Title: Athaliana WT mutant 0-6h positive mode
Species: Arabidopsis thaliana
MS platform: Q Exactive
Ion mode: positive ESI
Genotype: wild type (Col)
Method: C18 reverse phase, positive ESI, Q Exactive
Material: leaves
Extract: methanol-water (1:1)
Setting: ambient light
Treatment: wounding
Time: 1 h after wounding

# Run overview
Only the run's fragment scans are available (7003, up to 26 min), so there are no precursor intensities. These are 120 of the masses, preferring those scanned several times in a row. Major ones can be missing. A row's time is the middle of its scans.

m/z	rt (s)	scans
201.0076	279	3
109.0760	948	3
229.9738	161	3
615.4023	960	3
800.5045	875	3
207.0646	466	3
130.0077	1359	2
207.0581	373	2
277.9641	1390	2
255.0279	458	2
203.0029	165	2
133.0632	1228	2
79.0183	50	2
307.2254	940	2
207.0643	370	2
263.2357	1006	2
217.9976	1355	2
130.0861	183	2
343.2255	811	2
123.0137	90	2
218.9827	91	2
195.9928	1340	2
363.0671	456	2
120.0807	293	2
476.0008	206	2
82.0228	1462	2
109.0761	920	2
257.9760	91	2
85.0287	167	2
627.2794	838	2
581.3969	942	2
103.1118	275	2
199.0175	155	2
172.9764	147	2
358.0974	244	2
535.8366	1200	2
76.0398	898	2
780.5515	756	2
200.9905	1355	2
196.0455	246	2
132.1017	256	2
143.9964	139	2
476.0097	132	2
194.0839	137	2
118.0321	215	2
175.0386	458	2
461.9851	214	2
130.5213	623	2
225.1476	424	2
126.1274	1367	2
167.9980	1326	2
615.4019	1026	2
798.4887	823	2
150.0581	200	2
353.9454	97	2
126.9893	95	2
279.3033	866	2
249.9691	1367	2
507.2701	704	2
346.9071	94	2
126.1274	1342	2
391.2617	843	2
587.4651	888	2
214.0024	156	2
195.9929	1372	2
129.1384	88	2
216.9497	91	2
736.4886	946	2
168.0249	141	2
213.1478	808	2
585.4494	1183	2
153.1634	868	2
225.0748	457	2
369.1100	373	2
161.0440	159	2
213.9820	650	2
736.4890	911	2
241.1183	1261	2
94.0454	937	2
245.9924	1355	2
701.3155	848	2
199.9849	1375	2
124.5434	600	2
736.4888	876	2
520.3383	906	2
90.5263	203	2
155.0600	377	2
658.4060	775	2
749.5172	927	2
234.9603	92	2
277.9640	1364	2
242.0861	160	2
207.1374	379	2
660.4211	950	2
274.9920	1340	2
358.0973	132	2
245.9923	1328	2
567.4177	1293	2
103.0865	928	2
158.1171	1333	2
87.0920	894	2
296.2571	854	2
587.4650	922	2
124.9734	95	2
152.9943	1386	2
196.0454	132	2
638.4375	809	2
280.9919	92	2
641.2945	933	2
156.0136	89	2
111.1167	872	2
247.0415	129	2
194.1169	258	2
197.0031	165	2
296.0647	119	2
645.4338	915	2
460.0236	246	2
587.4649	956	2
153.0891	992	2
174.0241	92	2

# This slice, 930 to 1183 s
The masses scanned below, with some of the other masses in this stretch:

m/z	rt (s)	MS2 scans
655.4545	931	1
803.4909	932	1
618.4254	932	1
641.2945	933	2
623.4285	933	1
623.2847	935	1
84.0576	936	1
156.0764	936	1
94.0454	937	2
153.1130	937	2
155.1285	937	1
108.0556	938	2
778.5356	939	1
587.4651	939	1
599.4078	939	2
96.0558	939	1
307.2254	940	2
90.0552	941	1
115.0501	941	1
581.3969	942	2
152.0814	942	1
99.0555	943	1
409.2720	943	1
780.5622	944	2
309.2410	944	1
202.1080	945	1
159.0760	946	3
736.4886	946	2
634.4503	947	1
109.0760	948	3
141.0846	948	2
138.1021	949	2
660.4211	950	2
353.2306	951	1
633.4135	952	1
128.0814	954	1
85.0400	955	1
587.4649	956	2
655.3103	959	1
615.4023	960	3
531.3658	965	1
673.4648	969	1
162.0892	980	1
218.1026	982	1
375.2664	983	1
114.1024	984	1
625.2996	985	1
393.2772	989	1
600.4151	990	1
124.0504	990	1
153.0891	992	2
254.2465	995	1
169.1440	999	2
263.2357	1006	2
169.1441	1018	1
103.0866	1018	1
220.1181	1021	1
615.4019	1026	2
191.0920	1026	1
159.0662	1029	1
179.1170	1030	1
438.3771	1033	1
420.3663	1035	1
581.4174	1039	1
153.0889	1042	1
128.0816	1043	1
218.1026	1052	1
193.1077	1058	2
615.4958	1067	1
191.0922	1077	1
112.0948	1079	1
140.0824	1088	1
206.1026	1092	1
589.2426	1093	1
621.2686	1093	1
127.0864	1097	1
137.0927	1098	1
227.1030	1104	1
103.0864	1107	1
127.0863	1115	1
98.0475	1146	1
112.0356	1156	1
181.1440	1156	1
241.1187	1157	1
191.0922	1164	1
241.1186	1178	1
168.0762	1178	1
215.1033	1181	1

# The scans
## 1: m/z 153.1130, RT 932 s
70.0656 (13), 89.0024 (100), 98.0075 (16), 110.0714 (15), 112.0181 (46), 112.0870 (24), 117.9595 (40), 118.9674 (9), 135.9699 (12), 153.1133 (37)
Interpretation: Composition C7H13N4+; not identified further. Much of the strong signal is not assigned to this ion.

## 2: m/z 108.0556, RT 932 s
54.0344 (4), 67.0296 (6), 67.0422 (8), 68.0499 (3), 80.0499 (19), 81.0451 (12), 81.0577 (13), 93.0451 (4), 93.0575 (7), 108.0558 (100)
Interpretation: Ion C5H6N3+, likely [M+H]+ of C5H5N3; structure open.

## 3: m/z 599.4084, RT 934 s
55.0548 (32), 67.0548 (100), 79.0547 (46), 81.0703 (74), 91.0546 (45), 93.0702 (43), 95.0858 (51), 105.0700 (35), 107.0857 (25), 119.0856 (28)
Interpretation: Best ion formula, uncertain: C40H55O4+. Another ion of the same compound would help confirm this.
Peak formulas, by exact mass:
119.0856: C9H11+
107.0857: C8H11+
105.0700: C8H9+
95.0858: C7H11+
93.0702: C7H9+
91.0546: C7H7+
81.0703: C6H9+
79.0547: C6H7+
67.0548: C5H7+
55.0548: C4H7+

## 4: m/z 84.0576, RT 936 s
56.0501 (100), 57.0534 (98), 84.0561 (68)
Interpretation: Ion C3H6N3+, likely [M+H]+ of C3H5N3; structure open.

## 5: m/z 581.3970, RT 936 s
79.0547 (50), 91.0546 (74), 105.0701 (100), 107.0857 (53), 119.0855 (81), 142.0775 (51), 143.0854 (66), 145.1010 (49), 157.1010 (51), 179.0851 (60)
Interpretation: Best ion formula, uncertain: C40H53O3+. The call may need more than this one scan.
Peak formulas, by exact mass:
179.0851: C14H11+
157.1010: C12H13+
145.1010: C11H13+
143.0854: C11H11+
142.0775: C11H10+•
119.0855: C9H11+
107.0857: C8H11+
105.0701: C8H9+
91.0546: C7H7+
79.0547: C6H7+

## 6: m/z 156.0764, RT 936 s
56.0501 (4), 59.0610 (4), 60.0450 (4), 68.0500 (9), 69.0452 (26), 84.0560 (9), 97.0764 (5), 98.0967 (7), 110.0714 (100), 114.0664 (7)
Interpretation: Ion C6H10N3O2+, likely [M+H]+ of C6H9N3O2; structure open.
Peak formulas, by exact mass:
114.0664: C4H8N3O+ (loss of C2H2O)
110.0714: C5H8N3+ (loss of CH2O2)
97.0764: C5H9N2+ (loss of CHNO2)
84.0560: C3H6N3+ (loss of C3H4O2)
69.0452: C3H5N2+ (loss of C3H5NO2)
68.0500: C4H6N+ (loss of C2H4N2O2)
60.0450: C2H6NO+ (loss of C4H4N2O)
59.0610: C2H7N2+ (loss of C4H3NO2)
56.0501: C3H6N+
Candidates for C6H9N3O2 [M+H]+, with the chance of each:
histidine, NC(Cc1c[nH]cn1)C(=O)O: 0.13
3-(1-Pyrazolyl)-alanine, NC(Cn1cccn1)C(=O)O: 0.07
2-(pyrazol-1-ylamino)propanoic acid, CC(Nn1cccn1)C(=O)O: 0.07
something else: 0.73

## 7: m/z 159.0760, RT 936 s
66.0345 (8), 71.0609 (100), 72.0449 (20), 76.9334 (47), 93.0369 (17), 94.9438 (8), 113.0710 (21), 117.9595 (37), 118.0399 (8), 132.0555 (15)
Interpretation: Ion C6H11N2O3+, likely [M+H]+ of C6H10N2O3; structure open. Likely class: Carboxylic acids and derivatives.
Peak formulas, by exact mass:
113.0710: C5H9N2O+ (loss of CH2O2)
72.0449: C3H6NO+ (loss of C3H5NO2)
71.0609: C3H7N2+ (loss of C3H4O3)
66.0345: C4H4N+ (loss of C2H7NO3)

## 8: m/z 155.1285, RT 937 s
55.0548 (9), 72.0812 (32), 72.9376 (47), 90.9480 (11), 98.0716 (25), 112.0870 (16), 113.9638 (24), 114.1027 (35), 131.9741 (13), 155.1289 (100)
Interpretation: Composition C7H15N4+; not identified further.
Peak formulas, by exact mass:
155.1289: C7H15N4+ precursor
114.1027: C5H12N3+ (loss of C2H3N)
112.0870: C5H10N3+ (loss of C2H5N)
98.0716: C4H8N3+ (loss of C3H7N)
72.0812: C4H10N+ (loss of C3H5N3)
55.0548: C4H7+

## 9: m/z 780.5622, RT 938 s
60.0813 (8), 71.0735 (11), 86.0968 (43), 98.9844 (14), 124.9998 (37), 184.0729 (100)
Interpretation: Low-mass fragments fit 86.0968 C5H12N+, 60.0813 C3H10N+. No formula scored well. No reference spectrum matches.

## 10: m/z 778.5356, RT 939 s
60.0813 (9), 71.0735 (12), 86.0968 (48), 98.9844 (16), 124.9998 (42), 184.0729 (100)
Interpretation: Best ion formula, uncertain: C42H78NNaO8P+. Another ion of the same compound would help confirm this.
Peak formulas, by exact mass:
86.0968: C5H12N+
60.0813: C3H10N+

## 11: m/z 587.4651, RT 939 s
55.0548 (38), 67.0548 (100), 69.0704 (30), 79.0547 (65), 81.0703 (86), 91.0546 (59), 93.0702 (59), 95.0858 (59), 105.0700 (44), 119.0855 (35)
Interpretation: Best ion formula, uncertain: C37H63O5+.
Peak formulas, by exact mass:
119.0855: C9H11+
105.0700: C8H9+
95.0858: C7H11+
93.0702: C7H9+
91.0546: C7H7+
81.0703: C6H9+
79.0547: C6H7+
69.0704: C5H9+
67.0548: C5H7+
55.0548: C4H7+

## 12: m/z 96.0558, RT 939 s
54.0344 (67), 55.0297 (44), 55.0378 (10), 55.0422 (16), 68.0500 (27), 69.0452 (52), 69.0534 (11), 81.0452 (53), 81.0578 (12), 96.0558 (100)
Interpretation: Best ion formula, uncertain: C4H6N3+.
Peak formulas, by exact mass:
96.0558: C4H6N3+ precursor
69.0452: C3H5N2+ (loss of HCN)
55.0297: C2H3N2+ (loss of C2H3N)
54.0344: C3H4N+ (loss of CH2N2)
Candidates for C4H5N3 [M+H]+, with the chance of each:
2-aminopyrimidine, Nc1ncccn1: 0.14
something else: 0.86

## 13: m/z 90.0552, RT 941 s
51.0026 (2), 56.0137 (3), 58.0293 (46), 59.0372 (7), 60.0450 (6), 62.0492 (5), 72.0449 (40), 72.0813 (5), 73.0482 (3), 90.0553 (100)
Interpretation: Ion C3H8NO2+, likely [M+H]+ of C3H7NO2; structure open.
Peak formulas, by exact mass:
90.0553: C3H8NO2+ precursor
72.0449: C3H6NO+ (loss of H2O)
60.0450: C2H6NO+ (loss of CH2O)
58.0293: C2H4NO+ (loss of CH4O)
56.0137: C2H2NO+
Candidates for C3H7NO2 [M+H]+, with the chance of each:
Alanine, CC(N)C(=O)O: 0.22
methoxyacetamide, COCC(N)=O: 0.03
2-aminocyclopropane-1,1-diol, NC1CC1(O)O: 0.03
something else: 0.72

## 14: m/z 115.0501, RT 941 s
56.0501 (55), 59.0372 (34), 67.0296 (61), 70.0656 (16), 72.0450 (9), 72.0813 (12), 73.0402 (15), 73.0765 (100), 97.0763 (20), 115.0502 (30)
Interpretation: Best ion formula, uncertain: C4H7N2O2+.
Peak formulas, by exact mass:
115.0502: C4H7N2O2+ precursor
73.0402: C2H5N2O+ (loss of C2H2O)
72.0450: C3H6NO+ (loss of HNCO)
67.0296: C3H3N2+ (loss of CH4O2)
56.0501: C3H6N+ (loss of CHNO2)

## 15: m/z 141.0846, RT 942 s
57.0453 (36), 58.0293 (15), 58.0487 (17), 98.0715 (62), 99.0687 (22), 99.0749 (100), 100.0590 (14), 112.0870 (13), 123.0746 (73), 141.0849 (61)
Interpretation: Precursor loses H2O to 123.0746, C2H2O to 99.0749. No formula scored well. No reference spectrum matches.

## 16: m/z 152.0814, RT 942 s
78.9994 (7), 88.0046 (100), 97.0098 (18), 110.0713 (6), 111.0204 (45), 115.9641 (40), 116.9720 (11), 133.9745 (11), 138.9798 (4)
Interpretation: Best ion formula, uncertain: C7H10N3O+. The call may need more than this one scan. Much of the strong signal is not assigned to this ion.

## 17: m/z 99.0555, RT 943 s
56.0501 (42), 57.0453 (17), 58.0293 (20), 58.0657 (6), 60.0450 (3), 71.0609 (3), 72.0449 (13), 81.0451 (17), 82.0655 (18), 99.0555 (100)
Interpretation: Best ion formula, uncertain: C4H7N2O+.
Peak formulas, by exact mass:
99.0555: C4H7N2O+ precursor
81.0451: C4H5N2+ (loss of H2O)
72.0449: C3H6NO+ (loss of HCN)
71.0609: C3H7N2+ (loss of CO)
60.0450: C2H6NO+ (loss of C2HN)
58.0293: C2H4NO+ (loss of C2H3N)
57.0453: C2H5N2+ (loss of C2H2O)
56.0501: C3H6N+ (loss of HNCO)

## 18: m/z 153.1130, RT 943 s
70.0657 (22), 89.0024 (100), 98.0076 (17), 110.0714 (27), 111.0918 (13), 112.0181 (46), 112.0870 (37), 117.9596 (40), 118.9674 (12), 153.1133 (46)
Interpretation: Composition C7H13N4+; not identified further. Much of the strong signal is not assigned to this ion.

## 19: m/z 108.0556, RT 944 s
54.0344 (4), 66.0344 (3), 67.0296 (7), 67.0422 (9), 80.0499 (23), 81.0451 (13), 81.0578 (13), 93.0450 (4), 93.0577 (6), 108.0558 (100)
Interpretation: Ion C5H6N3+, likely [M+H]+ of C5H5N3; structure open.

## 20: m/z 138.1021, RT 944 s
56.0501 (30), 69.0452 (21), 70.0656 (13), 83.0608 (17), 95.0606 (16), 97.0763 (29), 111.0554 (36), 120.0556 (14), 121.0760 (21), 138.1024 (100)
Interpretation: Composition C7H12N3+; not identified further.
Peak formulas, by exact mass:
138.1024: C7H12N3+ precursor
121.0760: C7H9N2+ (loss of NH3)
97.0763: C5H9N2+ (loss of C2H3N)
95.0606: C5H7N2+ (loss of C2H5N)
83.0608: C4H7N2+ (loss of C3H5N)
70.0656: C4H8N+ (loss of C3H4N2)
69.0452: C3H5N2+ (loss of C4H7N)
56.0501: C3H6N+ (loss of C4H6N2)

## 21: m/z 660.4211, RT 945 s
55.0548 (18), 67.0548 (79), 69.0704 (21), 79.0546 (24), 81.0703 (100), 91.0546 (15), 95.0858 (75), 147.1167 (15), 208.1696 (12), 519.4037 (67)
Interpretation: Best ion formula, uncertain: C34H63NO9P+.
Peak formulas, by exact mass:
519.4037: C32H55O5+
208.1696: C13H22NO+
147.1167: C11H15+
95.0858: C7H11+
91.0546: C7H7+
81.0703: C6H9+
79.0546: C6H7+
69.0704: C5H9+
67.0548: C5H7+
55.0548: C4H7+

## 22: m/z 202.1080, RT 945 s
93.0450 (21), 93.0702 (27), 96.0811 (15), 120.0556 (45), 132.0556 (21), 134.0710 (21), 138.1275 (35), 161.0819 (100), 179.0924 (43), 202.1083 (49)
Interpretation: Best ion formula, uncertain: C10H12N5+.
Peak formulas, by exact mass:
202.1083: C10H12N5+ precursor
161.0819: C8H9N4+ (loss of C2H3N)
134.0710: C7H8N3+ (loss of C3H4N2)
132.0556: C7H6N3+ (loss of C3H6N2)
120.0556: C6H6N3+ (loss of C4H6N2)
96.0811: C6H10N+
93.0702: C7H9+
93.0450: C5H5N2+

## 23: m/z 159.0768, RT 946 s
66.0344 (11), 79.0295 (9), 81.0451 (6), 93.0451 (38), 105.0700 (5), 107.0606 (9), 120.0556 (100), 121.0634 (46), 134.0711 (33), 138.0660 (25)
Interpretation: Best ion formula, uncertain: C6H11N2O3+. This scan alone may not settle the call. Much of the strong signal is not assigned to this ion.

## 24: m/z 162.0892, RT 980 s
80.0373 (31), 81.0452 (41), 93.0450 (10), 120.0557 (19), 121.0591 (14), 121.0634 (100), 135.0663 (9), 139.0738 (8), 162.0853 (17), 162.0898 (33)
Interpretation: Low-mass fragments fit 120.0557 C6H6N3+, 93.0450 C5H5N2+. No formula scored well. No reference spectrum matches.

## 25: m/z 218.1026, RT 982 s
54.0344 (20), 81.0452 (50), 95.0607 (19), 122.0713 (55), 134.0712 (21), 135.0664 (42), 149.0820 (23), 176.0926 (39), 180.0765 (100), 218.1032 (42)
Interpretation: Best ion formula, uncertain: C10H12N5O+. Another ion of the same compound would help confirm this.
Peak formulas, by exact mass:
218.1032: C10H12N5O+ precursor
176.0926: C8H10N5+ (loss of C2H2O)
149.0820: C7H9N4+ (loss of C3H3NO)
135.0664: C6H7N4+ (loss of C4H5NO)
134.0712: C7H8N3+ (loss of C3H4N2O)
122.0713: C6H8N3+ (loss of C4H4N2O)
95.0607: C5H7N2+
81.0452: C4H5N2+
54.0344: C3H4N+

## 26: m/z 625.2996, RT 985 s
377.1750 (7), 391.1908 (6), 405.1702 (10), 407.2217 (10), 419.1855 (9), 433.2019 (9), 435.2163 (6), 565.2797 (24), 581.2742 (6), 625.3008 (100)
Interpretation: Precursor loses C2H4O2 to 565.2797. Candidate ion formulas, none certain: C35H45O10+ 0.81. The first would be C35H44O10 as [M+H]+. Under C35H45O10+: fragments: 581.2742 C33H41O9+, 565.2797 C33H41O8+, 435.2163 C27H31O5+, 433.2019 C27H29O5+, 419.1855 C26H27O5+, 407.2217 C26H31O4+, 405.1702 C25H25O5+, 391.1908 C25H27O4+, 377.1750 C24H25O4+. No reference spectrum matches.

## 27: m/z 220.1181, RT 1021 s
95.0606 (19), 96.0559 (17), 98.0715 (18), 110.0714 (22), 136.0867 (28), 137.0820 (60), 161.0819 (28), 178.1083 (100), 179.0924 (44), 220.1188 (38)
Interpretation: Best ion formula, uncertain: C10H14N5O+.
Peak formulas, by exact mass:
220.1188: C10H14N5O+ precursor
179.0924: C8H11N4O+ (loss of C2H3N)
178.1083: C8H12N5+ (loss of C2H2O)
161.0819: C8H9N4+ (loss of C2H5NO)
137.0820: C6H9N4+ (loss of C4H5NO)
136.0867: C7H10N3+ (loss of C3H4N2O)
110.0714: C5H8N3+
98.0715: C4H8N3+
96.0559: C4H6N3+
95.0606: C5H7N2+

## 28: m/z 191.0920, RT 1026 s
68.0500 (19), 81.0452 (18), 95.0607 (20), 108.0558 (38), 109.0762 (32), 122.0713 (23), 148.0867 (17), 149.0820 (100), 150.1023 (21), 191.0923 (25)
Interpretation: Ion C9H11N4O+, likely [M+H]+ of C9H10N4O; structure open.
Peak formulas, by exact mass:
191.0923: C9H11N4O+ precursor
149.0820: C7H9N4+ (loss of C2H2O)
148.0867: C8H10N3+ (loss of HNCO)
122.0713: C6H8N3+ (loss of C3H3NO)
109.0762: C6H9N2+ (loss of C3H2N2O)
108.0558: C5H6N3+ (loss of C4H5NO)
95.0607: C5H7N2+ (loss of C4H4N2O)
81.0452: C4H5N2+
68.0500: C4H6N+

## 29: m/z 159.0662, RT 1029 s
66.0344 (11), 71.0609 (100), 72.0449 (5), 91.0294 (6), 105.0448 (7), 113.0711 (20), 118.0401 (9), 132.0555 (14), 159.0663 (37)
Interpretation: Ion C8H7N4+, likely [M+H]+ of C8H6N4; structure open.

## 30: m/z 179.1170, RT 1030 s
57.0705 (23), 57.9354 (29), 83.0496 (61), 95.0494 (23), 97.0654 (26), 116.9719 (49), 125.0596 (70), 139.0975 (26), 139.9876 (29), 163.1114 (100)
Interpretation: Low-mass fragments fit 139.0975 C6H11N4+, 97.0654 C6H9O+, 95.0494 C6H7O+, 83.0496 C5H7O+, 57.0705 C4H9+. No formula scored well. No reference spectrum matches.

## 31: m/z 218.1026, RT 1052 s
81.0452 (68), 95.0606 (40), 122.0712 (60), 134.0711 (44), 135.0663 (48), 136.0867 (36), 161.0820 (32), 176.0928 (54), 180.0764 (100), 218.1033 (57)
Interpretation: Composition C10H12N5O+; not identified further. Another ion of the same compound would help confirm this.
Peak formulas, by exact mass:
218.1033: C10H12N5O+ precursor
176.0928: C8H10N5+ (loss of C2H2O)
161.0820: C8H9N4+ (loss of C2H3NO)
136.0867: C7H10N3+ (loss of C3H2N2O)
135.0663: C6H7N4+ (loss of C4H5NO)
134.0711: C7H8N3+ (loss of C3H4N2O)
122.0712: C6H8N3+ (loss of C4H4N2O)
95.0606: C5H7N2+
81.0452: C4H5N2+

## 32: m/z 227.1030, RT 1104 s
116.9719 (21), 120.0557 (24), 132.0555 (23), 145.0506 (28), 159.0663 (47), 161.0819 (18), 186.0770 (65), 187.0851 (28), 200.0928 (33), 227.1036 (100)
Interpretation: Best ion formula, uncertain: C11H11N6+.
Peak formulas, by exact mass:
227.1036: C11H11N6+ precursor
200.0928: C10H10N5+ (loss of HCN)
187.0851: C9H9N5+•
186.0770: C9H8N5+ (loss of C2H3N)
161.0819: C8H9N4+ (loss of C3H2N2)
159.0663: C8H7N4+ (loss of C3H4N2)
145.0506: C7H5N4+ (loss of C4H6N2)
132.0555: C7H6N3+ (loss of C4H5N3)
120.0557: C6H6N3+

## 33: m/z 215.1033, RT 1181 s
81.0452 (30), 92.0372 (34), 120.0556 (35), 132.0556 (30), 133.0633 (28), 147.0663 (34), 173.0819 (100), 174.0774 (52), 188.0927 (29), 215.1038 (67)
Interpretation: Composition C10H11N6+; not identified further. Another ion of the same compound would help confirm this.
Peak formulas, by exact mass:
215.1038: C10H11N6+ precursor
188.0927: C9H10N5+ (loss of HCN)
174.0774: C8H8N5+ (loss of C2H3N)
173.0819: C9H9N4+ (loss of CH2N2)
147.0663: C7H7N4+ (loss of C3H4N2)
133.0633: C7H7N3+•
132.0556: C7H6N3+ (loss of C3H5N3)
120.0556: C6H6N3+ (loss of C4H5N3)
92.0372: C5H4N2+•
81.0452: C4H5N2+

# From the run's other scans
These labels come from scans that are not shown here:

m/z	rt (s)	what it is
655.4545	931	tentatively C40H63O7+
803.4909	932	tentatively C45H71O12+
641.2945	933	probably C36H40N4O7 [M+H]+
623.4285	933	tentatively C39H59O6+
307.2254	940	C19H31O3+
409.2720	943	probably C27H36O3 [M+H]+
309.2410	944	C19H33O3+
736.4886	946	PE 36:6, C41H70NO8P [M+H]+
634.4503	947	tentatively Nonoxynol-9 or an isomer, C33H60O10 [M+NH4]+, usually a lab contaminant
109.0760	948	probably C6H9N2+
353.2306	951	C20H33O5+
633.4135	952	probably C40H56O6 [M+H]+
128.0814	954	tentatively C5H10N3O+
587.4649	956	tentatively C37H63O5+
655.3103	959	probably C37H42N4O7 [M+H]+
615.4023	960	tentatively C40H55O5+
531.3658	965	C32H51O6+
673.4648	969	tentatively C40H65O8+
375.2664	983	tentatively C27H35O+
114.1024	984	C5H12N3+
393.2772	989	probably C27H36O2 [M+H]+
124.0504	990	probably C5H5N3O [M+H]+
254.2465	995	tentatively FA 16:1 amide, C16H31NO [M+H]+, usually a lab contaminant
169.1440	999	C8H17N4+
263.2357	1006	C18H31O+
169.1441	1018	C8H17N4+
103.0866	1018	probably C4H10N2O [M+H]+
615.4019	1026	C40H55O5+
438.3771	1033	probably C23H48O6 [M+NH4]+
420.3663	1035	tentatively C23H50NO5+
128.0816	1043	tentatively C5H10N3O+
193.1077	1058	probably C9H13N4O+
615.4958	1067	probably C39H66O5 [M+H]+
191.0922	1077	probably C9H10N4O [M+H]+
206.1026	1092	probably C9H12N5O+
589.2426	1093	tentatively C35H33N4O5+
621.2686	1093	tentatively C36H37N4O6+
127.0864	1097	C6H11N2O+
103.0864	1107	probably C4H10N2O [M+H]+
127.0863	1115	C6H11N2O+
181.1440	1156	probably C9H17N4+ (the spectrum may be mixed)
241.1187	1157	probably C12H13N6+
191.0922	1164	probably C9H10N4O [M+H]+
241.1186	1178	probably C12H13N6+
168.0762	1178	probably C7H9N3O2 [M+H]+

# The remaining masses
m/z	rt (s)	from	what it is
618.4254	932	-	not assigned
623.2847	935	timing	probably [M+H-H2O]+ of the molecule that gives 641.2945 (C36H40N4O7)
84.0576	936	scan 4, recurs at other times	probably C3H5N3 [M+H]+ (perhaps background, or a peak's tail)
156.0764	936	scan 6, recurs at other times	probably C6H9N3O2 [M+H]+ (perhaps background, or a peak's tail)
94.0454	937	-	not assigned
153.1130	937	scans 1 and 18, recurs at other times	probably C7H13N4+ (the spectrum may be mixed) (perhaps background, or a peak's tail)
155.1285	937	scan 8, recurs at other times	C7H15N4+ (perhaps background, or a peak's tail)
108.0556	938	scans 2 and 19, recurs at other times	probably C5H5N3 [M+H]+ (perhaps background, or a peak's tail)
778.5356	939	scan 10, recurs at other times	tentatively C42H78NNaO8P+ (perhaps background, or a peak's tail)
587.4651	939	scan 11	tentatively C37H63O5+
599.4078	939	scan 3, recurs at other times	tentatively C40H55O4+ (perhaps background, or a peak's tail)
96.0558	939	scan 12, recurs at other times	tentatively C4H6N3+ (perhaps background, or a peak's tail)
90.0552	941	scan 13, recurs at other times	probably C3H7NO2 [M+H]+ (perhaps background, or a peak's tail)
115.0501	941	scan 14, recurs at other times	tentatively C4H7N2O2+ (perhaps background, or a peak's tail)
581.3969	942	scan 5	tentatively C40H53O3+
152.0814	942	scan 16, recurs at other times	tentatively C7H10N3O+ (the spectrum may be mixed) (perhaps background, or a peak's tail)
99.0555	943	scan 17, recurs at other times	tentatively C4H7N2O+ (perhaps background, or a peak's tail)
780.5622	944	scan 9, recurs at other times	not assigned (perhaps background, or a peak's tail)
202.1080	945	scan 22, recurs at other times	tentatively C10H12N5+ (perhaps background, or a peak's tail)
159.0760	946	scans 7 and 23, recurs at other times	probably C6H10N2O3 [M+H]+ (perhaps background, or a peak's tail)
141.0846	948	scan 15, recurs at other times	not assigned (perhaps background, or a peak's tail)
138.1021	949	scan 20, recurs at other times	C7H12N3+ (perhaps background, or a peak's tail)
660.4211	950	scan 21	tentatively C34H63NO9P+
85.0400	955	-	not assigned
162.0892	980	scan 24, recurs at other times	not assigned (perhaps background, or a peak's tail)
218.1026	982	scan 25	tentatively C10H12N5O+
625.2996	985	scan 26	not assigned
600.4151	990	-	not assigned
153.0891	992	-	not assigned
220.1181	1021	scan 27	tentatively C10H14N5O+
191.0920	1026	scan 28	probably C9H10N4O [M+H]+
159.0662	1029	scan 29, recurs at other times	probably C8H6N4 [M+H]+ (perhaps background, or a peak's tail)
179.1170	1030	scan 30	not assigned
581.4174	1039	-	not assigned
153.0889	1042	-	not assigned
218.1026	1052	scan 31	probably C10H12N5O+
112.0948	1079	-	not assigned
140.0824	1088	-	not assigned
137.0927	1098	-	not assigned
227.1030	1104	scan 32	tentatively C11H11N6+
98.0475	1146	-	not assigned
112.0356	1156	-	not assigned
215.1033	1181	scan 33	probably C10H11N6+

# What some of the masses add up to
- At 933 s, 2 masses probably come from one molecule, C36H40N4O7: 641.2945 [M+H]+ and 623.2847 [M+H-H2O]+.